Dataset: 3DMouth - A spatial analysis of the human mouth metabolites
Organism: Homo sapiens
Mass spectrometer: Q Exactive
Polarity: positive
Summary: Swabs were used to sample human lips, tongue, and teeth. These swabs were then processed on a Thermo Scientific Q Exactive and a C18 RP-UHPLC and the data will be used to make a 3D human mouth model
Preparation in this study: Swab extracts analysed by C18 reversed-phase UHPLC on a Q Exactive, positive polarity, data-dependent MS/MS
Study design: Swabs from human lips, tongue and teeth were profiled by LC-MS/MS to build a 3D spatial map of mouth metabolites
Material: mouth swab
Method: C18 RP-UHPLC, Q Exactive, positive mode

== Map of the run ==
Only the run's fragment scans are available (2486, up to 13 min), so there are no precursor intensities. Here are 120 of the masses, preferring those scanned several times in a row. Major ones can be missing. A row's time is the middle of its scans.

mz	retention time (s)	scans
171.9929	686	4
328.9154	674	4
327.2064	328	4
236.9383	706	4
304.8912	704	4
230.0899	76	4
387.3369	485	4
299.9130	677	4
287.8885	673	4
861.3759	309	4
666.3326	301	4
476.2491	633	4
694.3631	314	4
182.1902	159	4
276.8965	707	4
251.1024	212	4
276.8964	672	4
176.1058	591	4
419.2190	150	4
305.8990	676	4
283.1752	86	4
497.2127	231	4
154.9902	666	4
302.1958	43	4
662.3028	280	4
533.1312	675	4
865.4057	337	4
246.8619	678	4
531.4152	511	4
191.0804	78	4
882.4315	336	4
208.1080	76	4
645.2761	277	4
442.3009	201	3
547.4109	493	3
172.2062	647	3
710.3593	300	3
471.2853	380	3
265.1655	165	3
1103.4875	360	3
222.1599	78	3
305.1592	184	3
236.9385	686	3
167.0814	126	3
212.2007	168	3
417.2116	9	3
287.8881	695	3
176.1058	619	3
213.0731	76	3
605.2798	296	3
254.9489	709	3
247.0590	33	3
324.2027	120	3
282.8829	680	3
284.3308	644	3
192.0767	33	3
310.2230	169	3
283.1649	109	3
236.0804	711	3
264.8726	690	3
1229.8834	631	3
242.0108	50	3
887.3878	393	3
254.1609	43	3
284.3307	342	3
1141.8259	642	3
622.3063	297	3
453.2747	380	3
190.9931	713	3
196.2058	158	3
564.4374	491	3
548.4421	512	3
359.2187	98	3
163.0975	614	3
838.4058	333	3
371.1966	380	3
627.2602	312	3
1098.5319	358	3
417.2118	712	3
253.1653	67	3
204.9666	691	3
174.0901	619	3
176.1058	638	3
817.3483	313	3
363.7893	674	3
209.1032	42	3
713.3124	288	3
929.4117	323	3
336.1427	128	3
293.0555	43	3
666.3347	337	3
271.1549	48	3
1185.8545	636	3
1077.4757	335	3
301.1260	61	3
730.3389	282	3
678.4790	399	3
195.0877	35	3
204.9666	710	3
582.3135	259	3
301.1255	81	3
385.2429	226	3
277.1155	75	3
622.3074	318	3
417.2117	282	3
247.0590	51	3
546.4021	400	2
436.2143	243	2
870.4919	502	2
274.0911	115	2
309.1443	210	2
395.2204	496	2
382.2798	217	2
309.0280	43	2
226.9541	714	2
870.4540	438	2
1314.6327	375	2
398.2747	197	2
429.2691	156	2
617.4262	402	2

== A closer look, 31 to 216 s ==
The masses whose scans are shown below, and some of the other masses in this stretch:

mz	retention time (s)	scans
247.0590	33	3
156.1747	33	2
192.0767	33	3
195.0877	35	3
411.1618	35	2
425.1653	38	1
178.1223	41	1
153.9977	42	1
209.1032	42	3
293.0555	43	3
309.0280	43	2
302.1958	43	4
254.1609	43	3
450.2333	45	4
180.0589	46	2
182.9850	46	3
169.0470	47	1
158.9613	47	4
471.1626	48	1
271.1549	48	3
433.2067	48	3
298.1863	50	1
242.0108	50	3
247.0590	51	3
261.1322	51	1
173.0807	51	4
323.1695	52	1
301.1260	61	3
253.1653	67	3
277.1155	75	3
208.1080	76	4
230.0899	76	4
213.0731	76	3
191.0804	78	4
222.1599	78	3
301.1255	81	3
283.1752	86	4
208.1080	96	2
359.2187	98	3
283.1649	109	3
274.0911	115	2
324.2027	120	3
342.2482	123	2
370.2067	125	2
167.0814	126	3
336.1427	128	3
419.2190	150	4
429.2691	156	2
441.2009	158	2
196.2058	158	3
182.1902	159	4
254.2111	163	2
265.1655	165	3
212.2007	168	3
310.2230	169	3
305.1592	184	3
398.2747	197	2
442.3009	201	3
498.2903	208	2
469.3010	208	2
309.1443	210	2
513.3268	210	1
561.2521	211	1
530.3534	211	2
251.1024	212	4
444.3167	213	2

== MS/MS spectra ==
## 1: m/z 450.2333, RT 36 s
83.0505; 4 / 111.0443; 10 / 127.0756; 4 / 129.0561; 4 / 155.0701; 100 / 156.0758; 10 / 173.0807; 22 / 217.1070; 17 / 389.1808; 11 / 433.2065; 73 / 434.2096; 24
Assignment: [M+NH4]+ of C20H32O10, probably 1,4,7,14,17,20-hexaoxacyclohexacosane-8,13,21,26-tetrone, O=C1CCCCC(=O)OCCOCCOC(=O)CCCCC(=O)OCCOCCO1.
Structure candidates for C20H32O10 [M+NH4]+, most likely first: 1,4,7,14,17,20-hexaoxacyclohexacosane-8,13,21,26-tetrone, O=C1CCCCC(=O)OCCOCCOC(=O)CCCCC(=O)OCCOCCO1, p=0.74 | something else, p=0.26
Peak assignments: 111.0443 C6H7O2+ | 127.0756 C7H11O2+ | 217.1070 C10H17O5+ | 389.1808 C18H29O9+ loss of C2H7NO | 433.2065 C20H33O10+ loss of NH3

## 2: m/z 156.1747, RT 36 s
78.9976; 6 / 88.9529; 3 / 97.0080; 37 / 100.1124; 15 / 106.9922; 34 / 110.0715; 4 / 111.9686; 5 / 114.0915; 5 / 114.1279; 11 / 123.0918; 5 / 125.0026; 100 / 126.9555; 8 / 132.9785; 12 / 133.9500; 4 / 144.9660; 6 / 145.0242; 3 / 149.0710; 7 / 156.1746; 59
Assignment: The ion is C10H22N+. Some main peaks are unassigned, so the spectrum may be mixed.

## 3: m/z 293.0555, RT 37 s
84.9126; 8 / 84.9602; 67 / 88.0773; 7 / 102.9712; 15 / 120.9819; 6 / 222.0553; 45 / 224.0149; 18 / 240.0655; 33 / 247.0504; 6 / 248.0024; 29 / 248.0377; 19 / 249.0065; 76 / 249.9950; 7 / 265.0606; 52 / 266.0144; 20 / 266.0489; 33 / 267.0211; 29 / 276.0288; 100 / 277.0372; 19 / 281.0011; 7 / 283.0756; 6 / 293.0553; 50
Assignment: Reads as iron adduct ion (FeC10H18N2O3Na+).

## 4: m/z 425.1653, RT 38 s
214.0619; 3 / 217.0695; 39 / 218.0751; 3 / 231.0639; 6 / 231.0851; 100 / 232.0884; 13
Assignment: Tentative formulas, best first: C22H25N4O3S+, score 0.14. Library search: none.

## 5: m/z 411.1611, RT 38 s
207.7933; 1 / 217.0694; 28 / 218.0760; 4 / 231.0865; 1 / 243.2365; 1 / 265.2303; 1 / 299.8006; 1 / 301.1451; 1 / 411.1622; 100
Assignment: Tentatively 1,4,7,14,17-pentaoxacyclotricosane-8,13,18,23-tetrone, O=C1CCCCC(=O)OCCOC(=O)CCCCC(=O)OCCOCCO1 (C18H28O9, [M+Na]+). Another ion of the same compound would help confirm this.
Peak assignments: 217.0694 C7H14NaO6+ | 231.0865 C10H15O6+ | 411.1622 C18H28NaO9+ precursor

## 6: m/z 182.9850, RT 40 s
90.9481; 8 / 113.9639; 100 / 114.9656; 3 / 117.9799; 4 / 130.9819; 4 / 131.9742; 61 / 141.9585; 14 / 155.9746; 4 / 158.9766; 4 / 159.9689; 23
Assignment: Likely inorganic or metal-containing ion.

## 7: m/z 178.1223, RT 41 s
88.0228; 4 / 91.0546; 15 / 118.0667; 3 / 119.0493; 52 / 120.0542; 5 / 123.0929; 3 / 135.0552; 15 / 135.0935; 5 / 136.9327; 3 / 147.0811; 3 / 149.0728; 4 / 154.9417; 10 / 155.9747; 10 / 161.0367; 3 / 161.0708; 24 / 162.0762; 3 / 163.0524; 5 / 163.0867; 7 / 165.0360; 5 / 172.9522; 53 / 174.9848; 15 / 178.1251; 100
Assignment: Mass differences fit C3H9N to 119.0493. Fragments with one fitting formula: 123.0929 C7H11N2+, 118.0667 C8H8N+, 91.0546 C7H7+. Possible markers: 91.0546 (benzyl or tropylium). No confident formula. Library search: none.

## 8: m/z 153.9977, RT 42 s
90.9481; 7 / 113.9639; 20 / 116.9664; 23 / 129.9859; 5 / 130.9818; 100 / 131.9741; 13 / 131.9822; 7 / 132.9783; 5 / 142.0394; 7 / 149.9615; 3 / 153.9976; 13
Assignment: Likely inorganic or metal-containing ion.

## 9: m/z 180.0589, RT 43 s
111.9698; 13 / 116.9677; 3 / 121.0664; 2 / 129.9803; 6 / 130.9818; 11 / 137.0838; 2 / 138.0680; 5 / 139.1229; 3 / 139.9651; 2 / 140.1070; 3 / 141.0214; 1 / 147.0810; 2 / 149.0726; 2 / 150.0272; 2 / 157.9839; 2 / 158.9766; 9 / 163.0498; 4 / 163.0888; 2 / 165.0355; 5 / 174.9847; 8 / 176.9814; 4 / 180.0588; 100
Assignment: No confident formula. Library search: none.

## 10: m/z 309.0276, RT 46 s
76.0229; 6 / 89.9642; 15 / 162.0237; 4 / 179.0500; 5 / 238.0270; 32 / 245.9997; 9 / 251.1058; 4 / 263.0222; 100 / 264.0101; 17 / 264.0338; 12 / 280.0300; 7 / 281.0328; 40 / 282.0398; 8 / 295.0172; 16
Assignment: Mass differences fit CO to 281.0328, CH2O2 to 263.0222. Tentative formulas, best first: C11H9N4O5S+, score 0.37. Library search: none.

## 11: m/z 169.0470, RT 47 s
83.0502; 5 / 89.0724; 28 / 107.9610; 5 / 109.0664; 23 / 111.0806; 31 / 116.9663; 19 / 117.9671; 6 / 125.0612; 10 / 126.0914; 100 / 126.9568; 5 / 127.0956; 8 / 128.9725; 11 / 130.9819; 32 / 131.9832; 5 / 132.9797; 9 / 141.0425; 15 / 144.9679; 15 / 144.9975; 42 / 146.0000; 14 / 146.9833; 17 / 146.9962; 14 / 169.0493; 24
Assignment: Fragments with one fitting formula: 83.0502 C5H7O+. No confident formula. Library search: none.

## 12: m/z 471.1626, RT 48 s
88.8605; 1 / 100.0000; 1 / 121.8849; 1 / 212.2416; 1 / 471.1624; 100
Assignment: The ion is C20H32KO10+. Another ion of the same compound would help confirm this.

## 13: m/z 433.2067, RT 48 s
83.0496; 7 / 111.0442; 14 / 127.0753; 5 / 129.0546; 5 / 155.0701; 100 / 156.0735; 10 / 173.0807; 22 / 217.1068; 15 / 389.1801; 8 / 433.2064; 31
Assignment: Tentatively 1,4,7,14,17,20-hexaoxacyclohexacosane-8,13,21,26-tetrone, O=C1CCCCC(=O)OCCOCCOC(=O)CCCCC(=O)OCCOCCO1 (C20H32O10, [M+H]+). Likely class: Carboxylic acids and derivatives.
Structure candidates for C20H32O10 [M+H]+, most likely first: 1,4,7,14,17,20-hexaoxacyclohexacosane-8,13,21,26-tetrone, O=C1CCCCC(=O)OCCOCCOC(=O)CCCCC(=O)OCCOCCO1, p=0.67 | something else, p=0.33
Peak assignments: 83.0496 C5H7O+ | 111.0442 C6H7O2+ | 127.0753 C7H11O2+ | 129.0546 C6H9O3+ | 217.1068 C10H17O5+ | 389.1801 C18H29O9+ loss of C2H4O | 433.2064 C20H33O10+ precursor

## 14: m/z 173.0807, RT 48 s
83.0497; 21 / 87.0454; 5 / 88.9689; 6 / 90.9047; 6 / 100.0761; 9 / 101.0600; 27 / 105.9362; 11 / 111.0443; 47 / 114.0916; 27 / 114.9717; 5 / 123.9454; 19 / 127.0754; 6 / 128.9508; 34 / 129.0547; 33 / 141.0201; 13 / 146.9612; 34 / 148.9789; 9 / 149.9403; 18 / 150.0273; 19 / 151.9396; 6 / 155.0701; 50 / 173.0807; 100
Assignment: Ion formula probably C8H13O4+. Possibly formed in the source.

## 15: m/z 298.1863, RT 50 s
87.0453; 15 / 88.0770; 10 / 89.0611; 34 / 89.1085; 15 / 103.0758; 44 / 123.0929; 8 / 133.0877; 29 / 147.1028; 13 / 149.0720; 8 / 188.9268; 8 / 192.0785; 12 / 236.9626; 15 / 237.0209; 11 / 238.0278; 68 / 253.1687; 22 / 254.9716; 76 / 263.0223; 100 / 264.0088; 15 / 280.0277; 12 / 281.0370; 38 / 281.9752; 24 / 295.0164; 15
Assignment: Ion formula probably C12H28NO7+. Some main peaks are unassigned, so the spectrum may be mixed.

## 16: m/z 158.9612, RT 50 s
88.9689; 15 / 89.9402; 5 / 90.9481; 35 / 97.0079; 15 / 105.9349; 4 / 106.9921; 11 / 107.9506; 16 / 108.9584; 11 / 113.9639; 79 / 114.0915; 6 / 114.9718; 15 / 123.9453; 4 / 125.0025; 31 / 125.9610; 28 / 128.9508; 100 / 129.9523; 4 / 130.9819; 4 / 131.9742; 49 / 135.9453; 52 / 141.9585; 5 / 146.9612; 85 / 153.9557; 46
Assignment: Likely inorganic or metal-containing ion.

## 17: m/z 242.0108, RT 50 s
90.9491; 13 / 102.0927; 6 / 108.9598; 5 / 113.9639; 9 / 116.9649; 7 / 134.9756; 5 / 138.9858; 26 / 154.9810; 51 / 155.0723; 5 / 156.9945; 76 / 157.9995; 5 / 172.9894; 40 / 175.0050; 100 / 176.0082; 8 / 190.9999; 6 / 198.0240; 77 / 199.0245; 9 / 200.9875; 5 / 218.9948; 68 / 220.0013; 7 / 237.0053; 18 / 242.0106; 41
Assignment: Reads as iron adduct ion (FeC8H12NO4+).

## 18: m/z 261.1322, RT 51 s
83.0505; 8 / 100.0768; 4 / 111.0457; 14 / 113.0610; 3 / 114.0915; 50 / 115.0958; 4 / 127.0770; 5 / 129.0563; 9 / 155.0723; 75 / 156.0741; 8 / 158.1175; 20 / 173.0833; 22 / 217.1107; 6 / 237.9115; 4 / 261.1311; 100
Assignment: Ion formula probably C10H22NaO6+. Another ion of the same compound would help confirm this. Some main peaks are unassigned, so the spectrum may be mixed.

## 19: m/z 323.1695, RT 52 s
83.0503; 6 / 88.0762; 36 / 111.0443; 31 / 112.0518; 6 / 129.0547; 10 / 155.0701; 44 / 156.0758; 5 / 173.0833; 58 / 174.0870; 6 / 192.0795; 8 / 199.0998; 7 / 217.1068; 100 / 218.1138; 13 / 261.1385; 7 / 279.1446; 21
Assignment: Ion formula probably C14H27O8+.
Peak assignments: 83.0503 C5H7O+ | 111.0443 C6H7O2+ | 129.0547 C6H9O3+ | 217.1068 C10H17O5+ | 279.1446 C12H23O7+ loss of C2H4O

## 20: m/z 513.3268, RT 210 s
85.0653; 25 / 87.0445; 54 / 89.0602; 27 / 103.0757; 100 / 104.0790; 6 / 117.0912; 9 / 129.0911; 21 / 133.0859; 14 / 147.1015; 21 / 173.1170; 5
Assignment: The ion is C24H49O11+.
Peak assignments: 85.0653 C5H9O+ | 87.0445 C4H7O2+ | 89.0602 C4H9O2+ | 103.0757 C5H11O2+ | 117.0912 C6H13O2+ | 129.0911 C7H13O2+ | 147.1015 C7H15O3+ | 173.1170 C9H17O3+

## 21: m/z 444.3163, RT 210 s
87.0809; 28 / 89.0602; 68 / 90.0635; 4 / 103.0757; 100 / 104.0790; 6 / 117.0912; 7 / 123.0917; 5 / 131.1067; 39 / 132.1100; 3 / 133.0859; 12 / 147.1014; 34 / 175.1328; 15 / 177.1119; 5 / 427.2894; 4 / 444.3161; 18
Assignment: Likely formula C20H42O9 ([M+NH4]+, ion C20H46NO9+).
Structure candidates for C20H42O9 [M+NH4]+, most likely first: CCCOCCOCCOCCOCCOCCOCCOCCOCCOC, p=0.35 | COCCOCCOCCOCCOCCOCCOCCOCCOC(C)C, p=0.08 | something else, p=0.57
Peak assignments: 87.0809 C5H11O+ | 89.0602 C4H9O2+ | 103.0757 C5H11O2+ | 117.0912 C6H13O2+ | 131.1067 C7H15O2+ | 147.1014 C7H15O3+ | 175.1328 C9H19O3+ | 177.1119 C8H17O4+ | 427.2894 C20H43O9+ loss of NH3 | 444.3161 C20H46NO9+ precursor

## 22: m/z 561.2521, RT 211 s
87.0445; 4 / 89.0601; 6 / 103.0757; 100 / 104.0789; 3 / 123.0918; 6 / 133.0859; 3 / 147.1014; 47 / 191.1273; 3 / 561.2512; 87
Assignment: Likely formula C24H42O13 ([M+Na]+, ion C24H42NaO13+). Another ion of the same compound would help confirm this.
Peak assignments: 87.0445 C4H7O2+ | 89.0601 C4H9O2+ | 103.0757 C5H11O2+ | 147.1014 C7H15O3+ | 561.2512 C24H42NaO13+ precursor

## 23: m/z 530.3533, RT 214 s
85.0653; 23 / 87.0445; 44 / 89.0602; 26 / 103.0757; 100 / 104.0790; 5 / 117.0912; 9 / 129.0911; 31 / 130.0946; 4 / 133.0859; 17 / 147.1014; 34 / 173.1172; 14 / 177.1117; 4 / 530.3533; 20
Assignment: Tentatively C=CCOCCOCCOCCOCCOCCOCCOCCOCCOCCOCCOC (C24H48O11, [M+NH4]+).
Structure candidates for C24H48O11 [M+NH4]+, most likely first: C=CCOCCOCCOCCOCCOCCOCCOCCOCCOCCOCCOC, p=0.53 | C=COCCCOCCOCCOCCOCCOCCOCCOCCOCCOCCOC, p=0.03 | something else, p=0.44
Peak assignments: 85.0653 C5H9O+ | 87.0445 C4H7O2+ | 89.0602 C4H9O2+ | 103.0757 C5H11O2+ | 117.0912 C6H13O2+ | 129.0911 C7H13O2+ | 147.1014 C7H15O3+ | 173.1172 C9H17O3+ | 177.1117 C8H17O4+ | 530.3533 C24H52NO11+ precursor

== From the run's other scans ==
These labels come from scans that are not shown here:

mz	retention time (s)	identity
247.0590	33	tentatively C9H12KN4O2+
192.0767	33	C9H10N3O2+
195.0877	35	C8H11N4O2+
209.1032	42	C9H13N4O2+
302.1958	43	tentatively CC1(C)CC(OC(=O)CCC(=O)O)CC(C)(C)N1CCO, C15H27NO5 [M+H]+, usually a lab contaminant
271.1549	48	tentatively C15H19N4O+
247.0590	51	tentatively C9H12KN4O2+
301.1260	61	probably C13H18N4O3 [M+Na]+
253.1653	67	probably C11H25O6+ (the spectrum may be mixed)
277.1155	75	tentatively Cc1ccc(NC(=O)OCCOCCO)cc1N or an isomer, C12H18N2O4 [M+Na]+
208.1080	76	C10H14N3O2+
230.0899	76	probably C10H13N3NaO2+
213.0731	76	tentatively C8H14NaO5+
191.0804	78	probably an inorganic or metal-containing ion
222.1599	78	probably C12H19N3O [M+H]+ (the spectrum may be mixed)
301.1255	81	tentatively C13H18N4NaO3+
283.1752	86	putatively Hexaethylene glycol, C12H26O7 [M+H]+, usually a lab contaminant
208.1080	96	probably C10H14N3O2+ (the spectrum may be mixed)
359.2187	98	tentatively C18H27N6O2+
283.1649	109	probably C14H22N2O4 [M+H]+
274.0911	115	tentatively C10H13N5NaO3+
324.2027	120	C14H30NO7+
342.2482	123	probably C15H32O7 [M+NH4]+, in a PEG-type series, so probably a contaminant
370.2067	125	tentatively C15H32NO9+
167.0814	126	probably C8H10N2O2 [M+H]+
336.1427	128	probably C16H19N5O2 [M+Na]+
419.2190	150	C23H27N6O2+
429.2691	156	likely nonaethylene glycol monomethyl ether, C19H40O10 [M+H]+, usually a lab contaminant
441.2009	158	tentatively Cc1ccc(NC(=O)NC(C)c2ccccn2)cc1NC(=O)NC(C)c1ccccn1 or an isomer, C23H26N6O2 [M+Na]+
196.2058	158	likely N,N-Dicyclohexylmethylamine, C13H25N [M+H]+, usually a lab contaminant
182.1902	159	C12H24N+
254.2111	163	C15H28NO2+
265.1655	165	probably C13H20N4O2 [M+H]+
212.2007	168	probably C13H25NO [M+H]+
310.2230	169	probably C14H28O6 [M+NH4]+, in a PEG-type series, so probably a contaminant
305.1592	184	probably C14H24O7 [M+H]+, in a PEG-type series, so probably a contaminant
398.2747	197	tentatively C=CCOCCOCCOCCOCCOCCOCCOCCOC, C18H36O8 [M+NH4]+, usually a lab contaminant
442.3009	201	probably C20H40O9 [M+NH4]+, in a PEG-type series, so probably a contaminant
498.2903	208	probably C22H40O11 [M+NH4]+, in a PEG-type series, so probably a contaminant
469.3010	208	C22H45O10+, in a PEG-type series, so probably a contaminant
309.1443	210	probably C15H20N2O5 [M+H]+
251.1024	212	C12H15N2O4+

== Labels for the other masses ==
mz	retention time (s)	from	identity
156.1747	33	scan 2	probably C10H22N+ (the spectrum may be mixed)
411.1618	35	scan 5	tentatively 1,4,7,14,17-pentaoxacyclotricosane-8,13,18,23-tetrone, C18H28O9 [M+Na]+, usually a lab contaminant
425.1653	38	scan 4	not assigned
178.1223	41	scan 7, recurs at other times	not assigned (perhaps background, or a peak's tail)
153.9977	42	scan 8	probably an inorganic or metal-containing ion
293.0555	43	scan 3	probably an iron adduct ion
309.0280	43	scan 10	not assigned
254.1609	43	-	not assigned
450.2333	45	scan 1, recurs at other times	likely 1,4,7,14,17,20-hexaoxacyclohexacosane-8,13,21,26-tetrone, C20H32O10 [M+NH4]+, usually a lab contaminant (perhaps background, or a peak's tail)
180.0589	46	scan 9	not assigned
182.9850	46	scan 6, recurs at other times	probably an inorganic or metal-containing ion (perhaps background, or a peak's tail)
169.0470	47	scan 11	not assigned
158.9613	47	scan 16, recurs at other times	probably an inorganic or metal-containing ion (perhaps background, or a peak's tail)
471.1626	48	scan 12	probably C20H32KO10+
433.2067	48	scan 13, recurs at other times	tentatively 1,4,7,14,17,20-hexaoxacyclohexacosane-8,13,21,26-tetrone, C20H32O10 [M+H]+, usually a lab contaminant (perhaps background, or a peak's tail)
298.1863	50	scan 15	tentatively C12H28NO7+ (the spectrum may be mixed)
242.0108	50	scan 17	probably an iron adduct ion
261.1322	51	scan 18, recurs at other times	tentatively C10H22NaO6+ (the spectrum may be mixed) (perhaps background, or a peak's tail)
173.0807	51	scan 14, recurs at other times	tentatively C8H13O4+ (perhaps background, or a peak's tail)
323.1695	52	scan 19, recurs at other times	tentatively C14H27O8+ (perhaps background, or a peak's tail)
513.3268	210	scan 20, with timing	probably [M+H]+ of the molecule that gives 530.3534 (tentatively C=CCOCCOCCOCCOCCOCCOCCOCCOCCOCCOCCOC), usually a lab contaminant
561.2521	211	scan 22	probably C24H42O13 [M+Na]+
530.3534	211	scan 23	tentatively C=CCOCCOCCOCCOCCOCCOCCOCCOCCOCCOCCOC, C24H48O11 [M+NH4]+, usually a lab contaminant
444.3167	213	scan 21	probably C20H42O9 [M+NH4]+, in a PEG-type series, so probably a contaminant

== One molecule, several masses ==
- At 211 s, 2 masses probably come from one molecule, tentatively C=CCOCCOCCOCCOCCOCCOCCOCCOCCOCCOCCOC (C24H48O11), usually a lab contaminant: 530.3534 [M+NH4]+ and 513.3268 [M+H]+.